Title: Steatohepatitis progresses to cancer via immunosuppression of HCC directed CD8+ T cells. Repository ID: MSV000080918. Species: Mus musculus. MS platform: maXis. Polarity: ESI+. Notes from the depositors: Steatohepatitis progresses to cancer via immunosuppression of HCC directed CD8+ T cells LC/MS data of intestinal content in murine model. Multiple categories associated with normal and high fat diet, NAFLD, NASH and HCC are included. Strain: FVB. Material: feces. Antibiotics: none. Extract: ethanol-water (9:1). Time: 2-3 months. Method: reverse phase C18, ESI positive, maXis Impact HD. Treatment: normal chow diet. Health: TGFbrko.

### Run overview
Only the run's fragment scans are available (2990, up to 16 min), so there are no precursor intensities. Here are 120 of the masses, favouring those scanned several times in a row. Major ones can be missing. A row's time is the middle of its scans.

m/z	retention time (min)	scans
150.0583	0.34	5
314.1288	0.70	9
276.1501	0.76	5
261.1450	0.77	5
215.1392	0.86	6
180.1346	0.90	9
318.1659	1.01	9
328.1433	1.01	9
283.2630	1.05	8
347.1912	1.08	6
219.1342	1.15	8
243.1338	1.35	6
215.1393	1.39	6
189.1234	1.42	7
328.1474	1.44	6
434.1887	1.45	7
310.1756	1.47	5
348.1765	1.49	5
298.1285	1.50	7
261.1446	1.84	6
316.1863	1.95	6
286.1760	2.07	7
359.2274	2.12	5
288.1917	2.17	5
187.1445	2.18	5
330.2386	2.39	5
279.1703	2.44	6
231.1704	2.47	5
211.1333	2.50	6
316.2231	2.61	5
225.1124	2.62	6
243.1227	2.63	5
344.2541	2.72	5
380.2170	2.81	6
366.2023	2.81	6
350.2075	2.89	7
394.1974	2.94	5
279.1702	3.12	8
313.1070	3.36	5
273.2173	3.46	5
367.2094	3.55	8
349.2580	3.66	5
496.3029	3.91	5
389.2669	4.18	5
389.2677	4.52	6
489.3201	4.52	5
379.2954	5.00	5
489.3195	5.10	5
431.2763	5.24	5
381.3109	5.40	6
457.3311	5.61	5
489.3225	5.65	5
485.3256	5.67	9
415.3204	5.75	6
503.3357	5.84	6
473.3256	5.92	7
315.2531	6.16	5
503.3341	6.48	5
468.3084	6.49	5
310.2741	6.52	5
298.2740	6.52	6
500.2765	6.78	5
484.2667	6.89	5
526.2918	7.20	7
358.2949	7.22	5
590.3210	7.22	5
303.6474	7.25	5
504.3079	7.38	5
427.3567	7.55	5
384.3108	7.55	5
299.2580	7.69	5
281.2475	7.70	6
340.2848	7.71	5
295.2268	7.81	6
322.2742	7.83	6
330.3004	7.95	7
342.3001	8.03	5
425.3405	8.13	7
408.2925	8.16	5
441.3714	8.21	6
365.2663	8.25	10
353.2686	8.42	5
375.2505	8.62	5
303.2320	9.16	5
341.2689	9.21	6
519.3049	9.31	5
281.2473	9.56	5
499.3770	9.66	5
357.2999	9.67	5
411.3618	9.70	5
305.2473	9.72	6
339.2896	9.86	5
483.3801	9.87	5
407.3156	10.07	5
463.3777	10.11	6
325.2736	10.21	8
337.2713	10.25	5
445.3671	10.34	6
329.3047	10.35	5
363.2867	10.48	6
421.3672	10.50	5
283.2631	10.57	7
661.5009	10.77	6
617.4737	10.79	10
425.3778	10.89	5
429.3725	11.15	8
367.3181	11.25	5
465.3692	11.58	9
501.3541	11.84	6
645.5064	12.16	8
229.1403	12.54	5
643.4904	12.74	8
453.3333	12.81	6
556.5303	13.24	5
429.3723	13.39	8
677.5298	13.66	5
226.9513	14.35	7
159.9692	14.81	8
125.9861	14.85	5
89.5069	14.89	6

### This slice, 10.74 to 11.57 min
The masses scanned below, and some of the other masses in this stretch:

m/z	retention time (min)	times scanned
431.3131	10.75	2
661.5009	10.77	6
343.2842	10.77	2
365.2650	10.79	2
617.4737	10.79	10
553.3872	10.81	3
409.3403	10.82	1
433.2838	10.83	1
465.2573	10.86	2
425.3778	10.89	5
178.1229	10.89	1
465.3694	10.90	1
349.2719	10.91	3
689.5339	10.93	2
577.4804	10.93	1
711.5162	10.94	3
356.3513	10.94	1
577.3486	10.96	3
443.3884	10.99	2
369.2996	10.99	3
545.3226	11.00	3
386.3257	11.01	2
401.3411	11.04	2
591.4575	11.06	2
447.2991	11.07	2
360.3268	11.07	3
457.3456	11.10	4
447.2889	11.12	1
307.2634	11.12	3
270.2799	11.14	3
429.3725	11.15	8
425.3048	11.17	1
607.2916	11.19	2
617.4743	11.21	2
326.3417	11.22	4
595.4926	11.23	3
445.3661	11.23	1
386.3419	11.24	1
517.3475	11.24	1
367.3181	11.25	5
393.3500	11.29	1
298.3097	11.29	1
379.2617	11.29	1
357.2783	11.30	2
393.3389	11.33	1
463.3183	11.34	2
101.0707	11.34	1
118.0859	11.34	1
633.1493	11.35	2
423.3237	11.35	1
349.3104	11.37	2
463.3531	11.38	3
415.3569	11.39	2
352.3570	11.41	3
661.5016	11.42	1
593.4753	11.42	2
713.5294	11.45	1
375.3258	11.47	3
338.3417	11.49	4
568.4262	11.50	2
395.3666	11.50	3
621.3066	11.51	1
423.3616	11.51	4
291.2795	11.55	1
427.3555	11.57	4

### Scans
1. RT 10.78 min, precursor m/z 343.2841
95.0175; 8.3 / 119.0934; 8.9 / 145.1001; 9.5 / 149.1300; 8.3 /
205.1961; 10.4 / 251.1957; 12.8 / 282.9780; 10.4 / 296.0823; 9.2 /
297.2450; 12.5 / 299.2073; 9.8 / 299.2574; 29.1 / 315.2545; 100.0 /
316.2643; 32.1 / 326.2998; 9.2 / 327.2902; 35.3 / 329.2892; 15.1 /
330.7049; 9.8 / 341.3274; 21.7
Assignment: Best ion formula, uncertain: C20H39O4+.

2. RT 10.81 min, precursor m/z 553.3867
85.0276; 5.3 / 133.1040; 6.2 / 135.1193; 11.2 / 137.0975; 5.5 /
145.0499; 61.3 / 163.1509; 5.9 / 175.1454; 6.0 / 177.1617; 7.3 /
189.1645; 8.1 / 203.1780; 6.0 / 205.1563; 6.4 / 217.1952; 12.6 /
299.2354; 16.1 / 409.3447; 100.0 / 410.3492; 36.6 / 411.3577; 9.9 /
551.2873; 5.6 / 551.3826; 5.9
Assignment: Best ion formula, uncertain: C35H53O5+. A better scan would help confirm this. (p = 0.89).
Annotated peaks: 409.3447: C29H45O+; 217.1952: C16H25+; 189.1645: C14H21+; 145.0499: C6H9O4+; 85.0276: C4H5O2+

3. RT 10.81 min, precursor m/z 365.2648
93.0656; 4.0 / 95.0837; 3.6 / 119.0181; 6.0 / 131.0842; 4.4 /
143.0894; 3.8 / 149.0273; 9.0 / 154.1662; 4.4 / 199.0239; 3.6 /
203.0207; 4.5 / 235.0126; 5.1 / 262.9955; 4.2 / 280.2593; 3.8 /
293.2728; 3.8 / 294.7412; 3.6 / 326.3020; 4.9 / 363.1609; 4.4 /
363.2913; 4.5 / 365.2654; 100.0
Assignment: Best ion formula, uncertain: C20H38NaO4+. Another ion of the same compound would help confirm this.

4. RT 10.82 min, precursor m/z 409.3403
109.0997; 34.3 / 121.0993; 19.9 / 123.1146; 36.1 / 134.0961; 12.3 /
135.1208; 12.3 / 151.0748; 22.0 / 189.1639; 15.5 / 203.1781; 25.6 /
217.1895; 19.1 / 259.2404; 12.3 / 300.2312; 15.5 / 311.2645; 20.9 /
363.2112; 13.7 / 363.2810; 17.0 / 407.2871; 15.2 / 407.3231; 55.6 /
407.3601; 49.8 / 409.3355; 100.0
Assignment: Fragments with one fitting formula: 134.0961 C9H12N+.

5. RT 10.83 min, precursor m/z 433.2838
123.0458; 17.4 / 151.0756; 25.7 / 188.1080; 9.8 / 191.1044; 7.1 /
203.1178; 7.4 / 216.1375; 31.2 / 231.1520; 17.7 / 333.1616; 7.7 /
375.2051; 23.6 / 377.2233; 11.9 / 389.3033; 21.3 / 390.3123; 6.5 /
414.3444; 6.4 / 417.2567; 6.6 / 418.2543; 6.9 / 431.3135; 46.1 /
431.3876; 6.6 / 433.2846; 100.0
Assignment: Ion C28H37N2O2+, likely [M+H]+ of C28H36N2O2; structure open.

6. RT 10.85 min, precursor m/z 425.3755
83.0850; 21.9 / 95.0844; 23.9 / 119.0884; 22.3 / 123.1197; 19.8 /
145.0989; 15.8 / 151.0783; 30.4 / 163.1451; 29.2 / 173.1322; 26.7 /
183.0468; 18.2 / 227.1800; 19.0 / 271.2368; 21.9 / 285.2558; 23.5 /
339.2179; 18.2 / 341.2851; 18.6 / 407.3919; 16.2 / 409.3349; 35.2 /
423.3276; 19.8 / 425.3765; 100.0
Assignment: Best ion formula, uncertain: C30H49O+. A better scan would help confirm this. Some main peaks are unassigned, so the spectrum may be mixed.

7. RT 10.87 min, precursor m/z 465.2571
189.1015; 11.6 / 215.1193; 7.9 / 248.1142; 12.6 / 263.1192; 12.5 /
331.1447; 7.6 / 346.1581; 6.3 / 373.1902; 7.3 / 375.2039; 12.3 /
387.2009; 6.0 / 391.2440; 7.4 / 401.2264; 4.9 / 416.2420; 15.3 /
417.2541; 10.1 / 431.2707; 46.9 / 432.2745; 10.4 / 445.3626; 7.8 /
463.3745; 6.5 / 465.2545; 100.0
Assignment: Losses from the precursor: H2S to 431.2707, CH4S to 417.2541.

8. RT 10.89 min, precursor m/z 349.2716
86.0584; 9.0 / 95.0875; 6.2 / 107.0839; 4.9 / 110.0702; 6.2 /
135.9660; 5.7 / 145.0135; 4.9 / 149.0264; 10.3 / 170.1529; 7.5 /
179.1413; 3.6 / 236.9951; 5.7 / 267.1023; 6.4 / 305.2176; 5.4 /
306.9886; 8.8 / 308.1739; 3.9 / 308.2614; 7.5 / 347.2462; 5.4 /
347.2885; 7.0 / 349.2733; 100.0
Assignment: Best ion formula, uncertain: C20H38NaO3+. Another ion of the same compound would help confirm this.

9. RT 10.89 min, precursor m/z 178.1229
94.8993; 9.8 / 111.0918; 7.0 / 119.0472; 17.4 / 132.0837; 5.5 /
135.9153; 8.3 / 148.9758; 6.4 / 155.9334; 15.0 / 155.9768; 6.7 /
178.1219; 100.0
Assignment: Best ion formula, uncertain: C11H16NO+. A better scan would help confirm this.

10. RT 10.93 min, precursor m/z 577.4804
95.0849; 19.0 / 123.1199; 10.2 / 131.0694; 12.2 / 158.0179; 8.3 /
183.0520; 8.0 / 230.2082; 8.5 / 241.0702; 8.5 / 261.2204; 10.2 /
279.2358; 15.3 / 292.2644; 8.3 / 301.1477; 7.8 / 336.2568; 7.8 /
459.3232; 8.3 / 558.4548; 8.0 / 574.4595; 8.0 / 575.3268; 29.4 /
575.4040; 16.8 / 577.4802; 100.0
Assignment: Best ion formula, uncertain: C36H65O5+. A better scan would help confirm this.

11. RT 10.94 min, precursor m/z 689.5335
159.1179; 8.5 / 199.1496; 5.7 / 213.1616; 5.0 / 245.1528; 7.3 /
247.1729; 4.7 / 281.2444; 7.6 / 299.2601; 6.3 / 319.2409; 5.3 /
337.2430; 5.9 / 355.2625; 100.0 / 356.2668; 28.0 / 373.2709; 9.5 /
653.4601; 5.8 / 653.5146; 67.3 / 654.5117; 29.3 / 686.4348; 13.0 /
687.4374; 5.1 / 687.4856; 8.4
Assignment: Composition C42H73O7+; not identified further. A better scan would help confirm this. (p = 0.94).
Annotated peaks: 653.5146: C42H69O5+ loss of 2 H2O; 355.2625: C24H35O2+; 319.2409: C24H31+; 245.1528: C16H21O2+; 159.1179: C12H15+

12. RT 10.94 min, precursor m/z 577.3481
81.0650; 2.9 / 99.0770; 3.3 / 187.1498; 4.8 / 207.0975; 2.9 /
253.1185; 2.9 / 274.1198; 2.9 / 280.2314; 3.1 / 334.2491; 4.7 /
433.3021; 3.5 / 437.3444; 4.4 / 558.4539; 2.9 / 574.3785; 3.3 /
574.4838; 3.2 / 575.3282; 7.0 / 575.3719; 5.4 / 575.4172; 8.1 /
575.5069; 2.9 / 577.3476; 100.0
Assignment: Best ion formula, uncertain: C34H50NaO6+. Another ion of the same compound would help confirm this.

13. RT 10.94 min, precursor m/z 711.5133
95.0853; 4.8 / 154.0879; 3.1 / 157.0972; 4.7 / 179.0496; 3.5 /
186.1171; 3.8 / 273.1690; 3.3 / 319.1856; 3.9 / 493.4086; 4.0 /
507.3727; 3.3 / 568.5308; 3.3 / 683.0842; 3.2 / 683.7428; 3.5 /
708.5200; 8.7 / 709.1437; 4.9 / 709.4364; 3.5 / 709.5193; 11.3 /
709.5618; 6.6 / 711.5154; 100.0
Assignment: Best ion formula, uncertain: C42H72NaO7+. Another ion of the same compound would help confirm this.

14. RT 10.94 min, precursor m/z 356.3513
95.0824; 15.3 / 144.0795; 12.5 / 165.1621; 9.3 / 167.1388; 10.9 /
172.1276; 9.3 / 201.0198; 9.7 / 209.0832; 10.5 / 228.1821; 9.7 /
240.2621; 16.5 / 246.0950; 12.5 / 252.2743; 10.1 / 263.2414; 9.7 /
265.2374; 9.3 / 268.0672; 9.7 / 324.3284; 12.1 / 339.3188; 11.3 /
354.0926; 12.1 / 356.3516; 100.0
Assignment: Best ion formula, uncertain: C22H46NO2+.

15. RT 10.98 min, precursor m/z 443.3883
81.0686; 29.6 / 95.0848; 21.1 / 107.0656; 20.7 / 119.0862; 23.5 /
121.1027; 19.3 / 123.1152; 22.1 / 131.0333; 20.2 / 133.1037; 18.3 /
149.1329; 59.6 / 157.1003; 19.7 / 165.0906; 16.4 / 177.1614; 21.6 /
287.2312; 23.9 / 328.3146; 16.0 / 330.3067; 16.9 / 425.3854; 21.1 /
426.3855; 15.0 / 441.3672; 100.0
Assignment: Best ion formula, uncertain: C30H51O2+. Some main peaks are unassigned, so the spectrum may be mixed.

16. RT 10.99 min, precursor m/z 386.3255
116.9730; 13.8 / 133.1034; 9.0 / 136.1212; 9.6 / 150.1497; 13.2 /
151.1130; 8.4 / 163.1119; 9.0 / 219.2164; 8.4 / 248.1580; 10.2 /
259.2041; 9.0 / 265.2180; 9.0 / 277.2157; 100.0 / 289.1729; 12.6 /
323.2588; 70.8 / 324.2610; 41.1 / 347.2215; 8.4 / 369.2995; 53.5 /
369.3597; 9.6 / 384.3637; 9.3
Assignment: Best ion formula, uncertain: C22H44NO4+. Some main peaks are unassigned, so the spectrum may be mixed.

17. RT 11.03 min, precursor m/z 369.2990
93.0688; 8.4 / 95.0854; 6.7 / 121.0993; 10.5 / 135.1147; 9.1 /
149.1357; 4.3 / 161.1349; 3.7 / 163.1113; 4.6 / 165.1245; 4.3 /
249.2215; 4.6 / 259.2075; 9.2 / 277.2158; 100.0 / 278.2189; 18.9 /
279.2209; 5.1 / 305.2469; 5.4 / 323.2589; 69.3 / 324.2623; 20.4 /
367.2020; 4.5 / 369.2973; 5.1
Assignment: Best ion formula, uncertain: C22H41O4+. A better scan would help confirm this. Some main peaks are unassigned, so the spectrum may be mixed.

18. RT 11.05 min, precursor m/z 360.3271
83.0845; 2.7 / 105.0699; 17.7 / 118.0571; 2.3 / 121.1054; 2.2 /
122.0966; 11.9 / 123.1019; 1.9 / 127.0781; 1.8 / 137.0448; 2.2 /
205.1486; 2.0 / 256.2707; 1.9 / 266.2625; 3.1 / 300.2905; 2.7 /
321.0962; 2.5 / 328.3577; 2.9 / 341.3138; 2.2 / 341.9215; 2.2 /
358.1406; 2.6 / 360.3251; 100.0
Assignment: Tentatively C16 0 N-Acyl 2-phenylethylamine, CCCCCCCCCCCCCCCC(=O)NCCc1ccccc1 or a related isomer (C24H41NO, [M+H]+).

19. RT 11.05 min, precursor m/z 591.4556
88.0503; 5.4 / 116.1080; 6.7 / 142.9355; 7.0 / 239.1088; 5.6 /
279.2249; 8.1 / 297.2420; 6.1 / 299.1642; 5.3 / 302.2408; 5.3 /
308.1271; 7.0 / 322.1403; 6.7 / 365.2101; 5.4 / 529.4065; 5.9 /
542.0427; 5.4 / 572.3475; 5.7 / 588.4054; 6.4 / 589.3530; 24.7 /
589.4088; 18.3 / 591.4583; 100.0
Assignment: Unknown.

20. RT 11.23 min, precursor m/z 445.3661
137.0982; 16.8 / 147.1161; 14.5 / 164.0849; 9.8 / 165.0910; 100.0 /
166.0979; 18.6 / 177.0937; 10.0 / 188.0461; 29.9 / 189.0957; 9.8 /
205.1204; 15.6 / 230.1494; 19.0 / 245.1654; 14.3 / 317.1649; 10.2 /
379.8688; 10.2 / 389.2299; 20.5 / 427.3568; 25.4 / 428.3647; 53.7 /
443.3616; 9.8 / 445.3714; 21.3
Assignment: Composition C29H49O3+; not identified further. (p = 0.95). Likely class: Prenol lipids.
Annotated peaks: 445.3714: C29H49O3+ (precursor); 428.3647: C29H48O2+•; 427.3568: C29H47O2+ loss of H2O; 165.0910: C10H13O2+; 147.1161: C11H15+

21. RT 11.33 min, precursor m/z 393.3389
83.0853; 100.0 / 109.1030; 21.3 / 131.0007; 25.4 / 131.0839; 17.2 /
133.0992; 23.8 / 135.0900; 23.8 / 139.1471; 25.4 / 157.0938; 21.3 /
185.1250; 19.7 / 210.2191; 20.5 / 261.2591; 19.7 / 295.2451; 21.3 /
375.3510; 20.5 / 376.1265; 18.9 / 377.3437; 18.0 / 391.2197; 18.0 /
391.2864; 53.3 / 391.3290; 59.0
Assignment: Fragments with one fitting formula: 83.0853 C6H11+.

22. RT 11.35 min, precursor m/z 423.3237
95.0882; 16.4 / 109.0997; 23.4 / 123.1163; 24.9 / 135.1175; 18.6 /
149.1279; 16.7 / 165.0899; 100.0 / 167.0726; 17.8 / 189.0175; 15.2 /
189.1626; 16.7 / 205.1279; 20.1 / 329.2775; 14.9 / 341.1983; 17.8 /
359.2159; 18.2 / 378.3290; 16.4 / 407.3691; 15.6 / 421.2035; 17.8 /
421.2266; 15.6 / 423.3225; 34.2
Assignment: Fragments with one fitting formula: 149.1279 C6H17N2O2+, 135.1175 C10H15+, 123.1163 C9H15+.

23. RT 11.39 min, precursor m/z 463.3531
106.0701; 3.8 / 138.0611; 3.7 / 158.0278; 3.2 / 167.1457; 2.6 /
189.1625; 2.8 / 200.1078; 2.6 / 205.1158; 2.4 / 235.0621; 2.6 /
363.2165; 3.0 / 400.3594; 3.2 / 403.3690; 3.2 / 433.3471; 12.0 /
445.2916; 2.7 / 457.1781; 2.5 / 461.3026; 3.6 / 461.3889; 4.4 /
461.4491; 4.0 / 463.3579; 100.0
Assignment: No annotation.

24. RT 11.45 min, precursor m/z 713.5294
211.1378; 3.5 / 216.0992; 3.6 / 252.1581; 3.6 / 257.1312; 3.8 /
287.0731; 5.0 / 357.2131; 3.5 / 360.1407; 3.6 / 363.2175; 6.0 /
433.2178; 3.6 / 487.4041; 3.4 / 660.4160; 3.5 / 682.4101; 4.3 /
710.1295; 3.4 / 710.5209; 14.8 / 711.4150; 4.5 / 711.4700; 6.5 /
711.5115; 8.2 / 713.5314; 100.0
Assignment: Best ion formula, uncertain: C42H74NaO7+. Another ion of the same compound would help confirm this.

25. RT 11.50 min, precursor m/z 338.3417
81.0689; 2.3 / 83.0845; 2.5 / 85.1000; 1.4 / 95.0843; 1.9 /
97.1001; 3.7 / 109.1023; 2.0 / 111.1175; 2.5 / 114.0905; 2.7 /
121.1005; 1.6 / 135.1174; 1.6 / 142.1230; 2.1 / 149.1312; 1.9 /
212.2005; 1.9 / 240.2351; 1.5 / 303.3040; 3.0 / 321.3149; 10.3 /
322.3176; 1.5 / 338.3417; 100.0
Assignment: A weak lead: FA 22:1 amide, C22H43NO, [M+H]+. A better scan would help confirm this. (p = 0.65).
Annotated peaks: 338.3417: C22H44NO+ (precursor); 321.3149: C22H41O+ loss of NH3; 303.3040: C22H39+ loss of H2O + NH3; 212.2005: C13H26NO+; 142.1230: C8H16NO+; 135.1174: C10H15+; 121.1005: C9H13+; 114.0905: C6H12NO+; 111.1175: C8H15+; 81.0689: C6H9+

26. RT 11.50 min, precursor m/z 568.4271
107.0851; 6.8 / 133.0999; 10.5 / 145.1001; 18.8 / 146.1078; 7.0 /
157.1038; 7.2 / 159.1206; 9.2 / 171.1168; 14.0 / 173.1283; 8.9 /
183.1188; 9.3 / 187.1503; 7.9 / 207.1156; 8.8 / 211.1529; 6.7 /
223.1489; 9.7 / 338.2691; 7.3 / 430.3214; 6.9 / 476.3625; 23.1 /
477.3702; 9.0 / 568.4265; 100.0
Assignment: Fragments with one fitting formula: 171.1168 C13H15+, 107.0851 C8H11+.

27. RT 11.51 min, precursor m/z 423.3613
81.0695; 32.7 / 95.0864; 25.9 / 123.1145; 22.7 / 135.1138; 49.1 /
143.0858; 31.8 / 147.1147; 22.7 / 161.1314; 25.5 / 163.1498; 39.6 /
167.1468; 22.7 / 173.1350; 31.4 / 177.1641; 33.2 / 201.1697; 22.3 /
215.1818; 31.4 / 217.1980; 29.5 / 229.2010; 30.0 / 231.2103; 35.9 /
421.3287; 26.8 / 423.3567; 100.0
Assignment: Fragments with one fitting formula: 143.0858 C11H11+, 95.0864 C7H11+, 81.0695 C6H9+.

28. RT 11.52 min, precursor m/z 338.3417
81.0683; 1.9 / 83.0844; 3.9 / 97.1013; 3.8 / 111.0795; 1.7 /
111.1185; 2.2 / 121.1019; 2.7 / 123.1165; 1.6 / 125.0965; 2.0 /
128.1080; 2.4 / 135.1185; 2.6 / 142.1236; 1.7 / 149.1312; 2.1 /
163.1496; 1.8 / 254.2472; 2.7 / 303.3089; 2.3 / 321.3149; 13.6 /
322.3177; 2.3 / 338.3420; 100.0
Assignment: Probably FA 22:1 amide, C22H43NO, as [M+H]+. A better scan would help confirm this. (p = 0.83).
Annotated peaks: 338.3420: C22H44NO+ (precursor); 321.3149: C22H41O+ loss of NH3; 254.2472: C16H32NO+ loss of C6H12; 142.1236: C8H16NO+; 128.1080: C7H14NO+; 125.0965: C8H13O+; 123.1165: C9H15+; 121.1019: C9H13+; 111.0795: C7H11O+; 97.1013: C7H13+

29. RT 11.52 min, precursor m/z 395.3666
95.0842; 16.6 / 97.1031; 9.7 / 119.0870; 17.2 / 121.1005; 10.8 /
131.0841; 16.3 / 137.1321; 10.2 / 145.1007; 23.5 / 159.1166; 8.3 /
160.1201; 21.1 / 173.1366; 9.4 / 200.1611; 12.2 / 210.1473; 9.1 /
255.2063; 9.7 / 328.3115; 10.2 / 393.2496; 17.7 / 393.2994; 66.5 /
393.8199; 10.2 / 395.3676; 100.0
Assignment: Best ion formula, uncertain: C29H47+. A better scan would help confirm this.

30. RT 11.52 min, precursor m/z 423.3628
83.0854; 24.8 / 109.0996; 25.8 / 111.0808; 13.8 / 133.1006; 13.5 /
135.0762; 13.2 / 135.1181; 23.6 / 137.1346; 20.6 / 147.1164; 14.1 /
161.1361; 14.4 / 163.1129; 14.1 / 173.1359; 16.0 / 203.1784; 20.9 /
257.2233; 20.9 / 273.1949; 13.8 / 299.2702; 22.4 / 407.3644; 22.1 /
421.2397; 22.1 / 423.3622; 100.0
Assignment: Best ion formula, uncertain: C30H47O+. A better scan would help confirm this.

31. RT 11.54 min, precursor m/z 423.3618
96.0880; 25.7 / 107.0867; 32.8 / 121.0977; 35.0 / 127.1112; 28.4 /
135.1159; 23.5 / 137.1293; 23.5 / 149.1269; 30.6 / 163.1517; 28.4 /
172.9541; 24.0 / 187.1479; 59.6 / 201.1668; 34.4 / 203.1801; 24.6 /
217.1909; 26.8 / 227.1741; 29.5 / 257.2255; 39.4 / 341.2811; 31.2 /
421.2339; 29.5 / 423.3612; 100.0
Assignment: Best ion formula, uncertain: C30H47O+. Some main peaks are unassigned, so the spectrum may be mixed.

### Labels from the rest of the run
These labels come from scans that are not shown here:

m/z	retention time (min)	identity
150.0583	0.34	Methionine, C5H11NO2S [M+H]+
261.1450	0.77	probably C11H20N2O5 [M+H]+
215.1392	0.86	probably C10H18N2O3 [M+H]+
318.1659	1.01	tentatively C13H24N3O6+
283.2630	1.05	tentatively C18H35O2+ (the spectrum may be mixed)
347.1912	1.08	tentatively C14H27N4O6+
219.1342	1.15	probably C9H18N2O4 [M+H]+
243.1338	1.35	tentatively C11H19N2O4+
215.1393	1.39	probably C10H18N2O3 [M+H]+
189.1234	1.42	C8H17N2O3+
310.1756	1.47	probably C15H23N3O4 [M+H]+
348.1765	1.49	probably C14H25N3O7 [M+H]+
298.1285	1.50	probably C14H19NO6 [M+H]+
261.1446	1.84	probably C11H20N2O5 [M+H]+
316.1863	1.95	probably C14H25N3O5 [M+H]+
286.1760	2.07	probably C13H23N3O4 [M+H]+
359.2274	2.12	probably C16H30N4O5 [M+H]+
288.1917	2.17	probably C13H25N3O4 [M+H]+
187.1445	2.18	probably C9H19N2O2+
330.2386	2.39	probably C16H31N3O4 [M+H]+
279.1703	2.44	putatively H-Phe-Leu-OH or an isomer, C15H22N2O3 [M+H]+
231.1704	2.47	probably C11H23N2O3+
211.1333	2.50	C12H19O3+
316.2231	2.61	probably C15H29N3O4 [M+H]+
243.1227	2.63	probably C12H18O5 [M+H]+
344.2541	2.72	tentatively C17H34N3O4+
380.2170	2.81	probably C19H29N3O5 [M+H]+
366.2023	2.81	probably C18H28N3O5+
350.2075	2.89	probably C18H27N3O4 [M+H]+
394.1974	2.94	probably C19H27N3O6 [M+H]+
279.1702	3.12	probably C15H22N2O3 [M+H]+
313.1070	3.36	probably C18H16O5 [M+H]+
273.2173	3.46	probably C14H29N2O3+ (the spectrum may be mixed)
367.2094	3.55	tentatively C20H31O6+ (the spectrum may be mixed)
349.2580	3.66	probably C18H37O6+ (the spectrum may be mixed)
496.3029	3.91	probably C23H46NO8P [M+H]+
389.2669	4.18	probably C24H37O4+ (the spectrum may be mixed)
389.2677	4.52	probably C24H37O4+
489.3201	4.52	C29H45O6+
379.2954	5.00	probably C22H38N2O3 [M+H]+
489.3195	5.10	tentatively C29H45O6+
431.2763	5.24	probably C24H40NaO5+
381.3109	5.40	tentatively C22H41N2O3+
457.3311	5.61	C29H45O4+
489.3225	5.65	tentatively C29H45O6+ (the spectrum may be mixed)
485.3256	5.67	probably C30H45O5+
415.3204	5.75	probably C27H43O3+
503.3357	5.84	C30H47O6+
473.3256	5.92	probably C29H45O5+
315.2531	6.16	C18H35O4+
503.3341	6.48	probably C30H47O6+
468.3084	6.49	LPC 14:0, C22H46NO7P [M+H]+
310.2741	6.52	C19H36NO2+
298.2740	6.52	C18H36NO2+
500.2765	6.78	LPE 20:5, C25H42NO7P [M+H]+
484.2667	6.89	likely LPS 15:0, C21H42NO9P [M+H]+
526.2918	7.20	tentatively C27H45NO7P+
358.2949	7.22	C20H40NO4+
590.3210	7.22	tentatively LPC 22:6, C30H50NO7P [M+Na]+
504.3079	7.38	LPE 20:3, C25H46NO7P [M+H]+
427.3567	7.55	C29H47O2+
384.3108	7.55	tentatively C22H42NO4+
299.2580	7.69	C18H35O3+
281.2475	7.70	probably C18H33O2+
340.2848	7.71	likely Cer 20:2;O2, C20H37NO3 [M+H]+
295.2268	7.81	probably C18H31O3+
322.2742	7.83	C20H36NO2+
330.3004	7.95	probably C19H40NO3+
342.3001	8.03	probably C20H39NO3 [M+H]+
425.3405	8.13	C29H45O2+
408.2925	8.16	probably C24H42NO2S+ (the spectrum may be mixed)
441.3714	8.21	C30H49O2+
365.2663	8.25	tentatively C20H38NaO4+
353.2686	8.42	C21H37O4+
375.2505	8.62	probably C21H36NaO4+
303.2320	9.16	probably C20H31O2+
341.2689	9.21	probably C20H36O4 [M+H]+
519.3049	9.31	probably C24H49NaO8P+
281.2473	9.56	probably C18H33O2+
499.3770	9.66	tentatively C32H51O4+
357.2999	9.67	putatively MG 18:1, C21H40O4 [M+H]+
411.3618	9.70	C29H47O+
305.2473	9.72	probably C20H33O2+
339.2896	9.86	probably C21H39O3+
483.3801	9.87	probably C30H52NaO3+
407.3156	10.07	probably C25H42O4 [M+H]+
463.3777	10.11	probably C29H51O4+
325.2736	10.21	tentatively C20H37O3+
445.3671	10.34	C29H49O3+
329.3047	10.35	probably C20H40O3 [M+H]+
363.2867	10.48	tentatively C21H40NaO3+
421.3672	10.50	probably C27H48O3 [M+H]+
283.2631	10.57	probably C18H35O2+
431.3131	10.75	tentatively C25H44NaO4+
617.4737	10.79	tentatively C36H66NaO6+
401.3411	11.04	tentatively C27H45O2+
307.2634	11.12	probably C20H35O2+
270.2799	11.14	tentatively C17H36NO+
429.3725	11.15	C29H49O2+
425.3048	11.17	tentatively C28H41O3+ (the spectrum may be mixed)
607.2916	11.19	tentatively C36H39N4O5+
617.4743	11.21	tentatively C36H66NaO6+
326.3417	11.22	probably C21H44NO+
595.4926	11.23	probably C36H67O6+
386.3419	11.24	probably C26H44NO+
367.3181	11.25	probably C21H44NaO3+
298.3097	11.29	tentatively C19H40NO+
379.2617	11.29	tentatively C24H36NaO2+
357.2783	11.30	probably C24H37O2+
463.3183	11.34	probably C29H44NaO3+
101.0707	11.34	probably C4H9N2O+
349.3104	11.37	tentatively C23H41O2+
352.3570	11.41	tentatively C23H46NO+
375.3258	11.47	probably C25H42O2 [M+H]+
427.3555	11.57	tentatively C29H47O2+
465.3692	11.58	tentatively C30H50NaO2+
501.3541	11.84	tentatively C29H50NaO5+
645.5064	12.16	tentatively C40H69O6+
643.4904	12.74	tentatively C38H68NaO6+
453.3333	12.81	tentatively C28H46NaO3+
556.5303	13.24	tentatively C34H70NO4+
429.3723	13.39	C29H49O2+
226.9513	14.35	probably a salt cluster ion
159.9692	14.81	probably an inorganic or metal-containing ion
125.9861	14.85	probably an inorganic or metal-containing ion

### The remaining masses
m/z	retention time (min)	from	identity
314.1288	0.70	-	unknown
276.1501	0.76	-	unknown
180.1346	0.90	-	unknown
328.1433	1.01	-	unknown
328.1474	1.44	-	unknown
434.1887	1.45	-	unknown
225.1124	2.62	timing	probably [M+H-H2O]+ of the molecule that gives 243.1227 (C12H18O5)
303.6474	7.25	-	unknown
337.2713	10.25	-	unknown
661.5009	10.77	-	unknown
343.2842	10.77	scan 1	tentatively C20H39O4+
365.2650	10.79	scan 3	tentatively C20H38NaO4+
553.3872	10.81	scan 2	tentatively C35H53O5+
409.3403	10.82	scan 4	unknown
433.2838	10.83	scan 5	probably C28H36N2O2 [M+H]+
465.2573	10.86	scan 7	unknown
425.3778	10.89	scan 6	tentatively C30H49O+ (the spectrum may be mixed)
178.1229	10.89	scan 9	tentatively C11H16NO+
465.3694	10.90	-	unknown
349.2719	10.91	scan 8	tentatively C20H38NaO3+
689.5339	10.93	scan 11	probably C42H73O7+
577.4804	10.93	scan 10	tentatively C36H65O5+
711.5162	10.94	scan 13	tentatively C42H72NaO7+
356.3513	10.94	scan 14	tentatively C22H46NO2+
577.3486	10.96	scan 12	tentatively C34H50NaO6+
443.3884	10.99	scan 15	tentatively C30H51O2+ (the spectrum may be mixed)
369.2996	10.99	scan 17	tentatively C22H41O4+ (the spectrum may be mixed)
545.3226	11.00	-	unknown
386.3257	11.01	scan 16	tentatively C22H44NO4+ (the spectrum may be mixed)
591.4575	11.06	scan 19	unknown
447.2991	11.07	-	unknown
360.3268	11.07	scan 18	tentatively C16 0 N-Acyl 2-phenylethylamine or an isomer, C24H41NO [M+H]+
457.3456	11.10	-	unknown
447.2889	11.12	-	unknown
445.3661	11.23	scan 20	C29H49O3+
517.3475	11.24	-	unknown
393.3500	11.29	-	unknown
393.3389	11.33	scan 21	unknown
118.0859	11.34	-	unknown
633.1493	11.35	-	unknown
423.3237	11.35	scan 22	unknown
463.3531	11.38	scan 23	unknown
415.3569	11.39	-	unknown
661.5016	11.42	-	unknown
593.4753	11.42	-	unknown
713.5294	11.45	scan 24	tentatively C42H74NaO7+
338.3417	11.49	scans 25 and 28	likely FA 22:1 amide, C22H43NO [M+H]+, usually a lab contaminant
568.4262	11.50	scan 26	unknown
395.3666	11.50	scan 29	tentatively C29H47+
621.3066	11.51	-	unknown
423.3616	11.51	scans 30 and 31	tentatively C30H47O+
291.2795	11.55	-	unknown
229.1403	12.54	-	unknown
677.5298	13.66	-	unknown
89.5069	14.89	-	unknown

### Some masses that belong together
- At 2.63 min, 2 masses probably come from one molecule, C12H18O5: 243.1227 [M+H]+ and 225.1124 [M+H-H2O]+.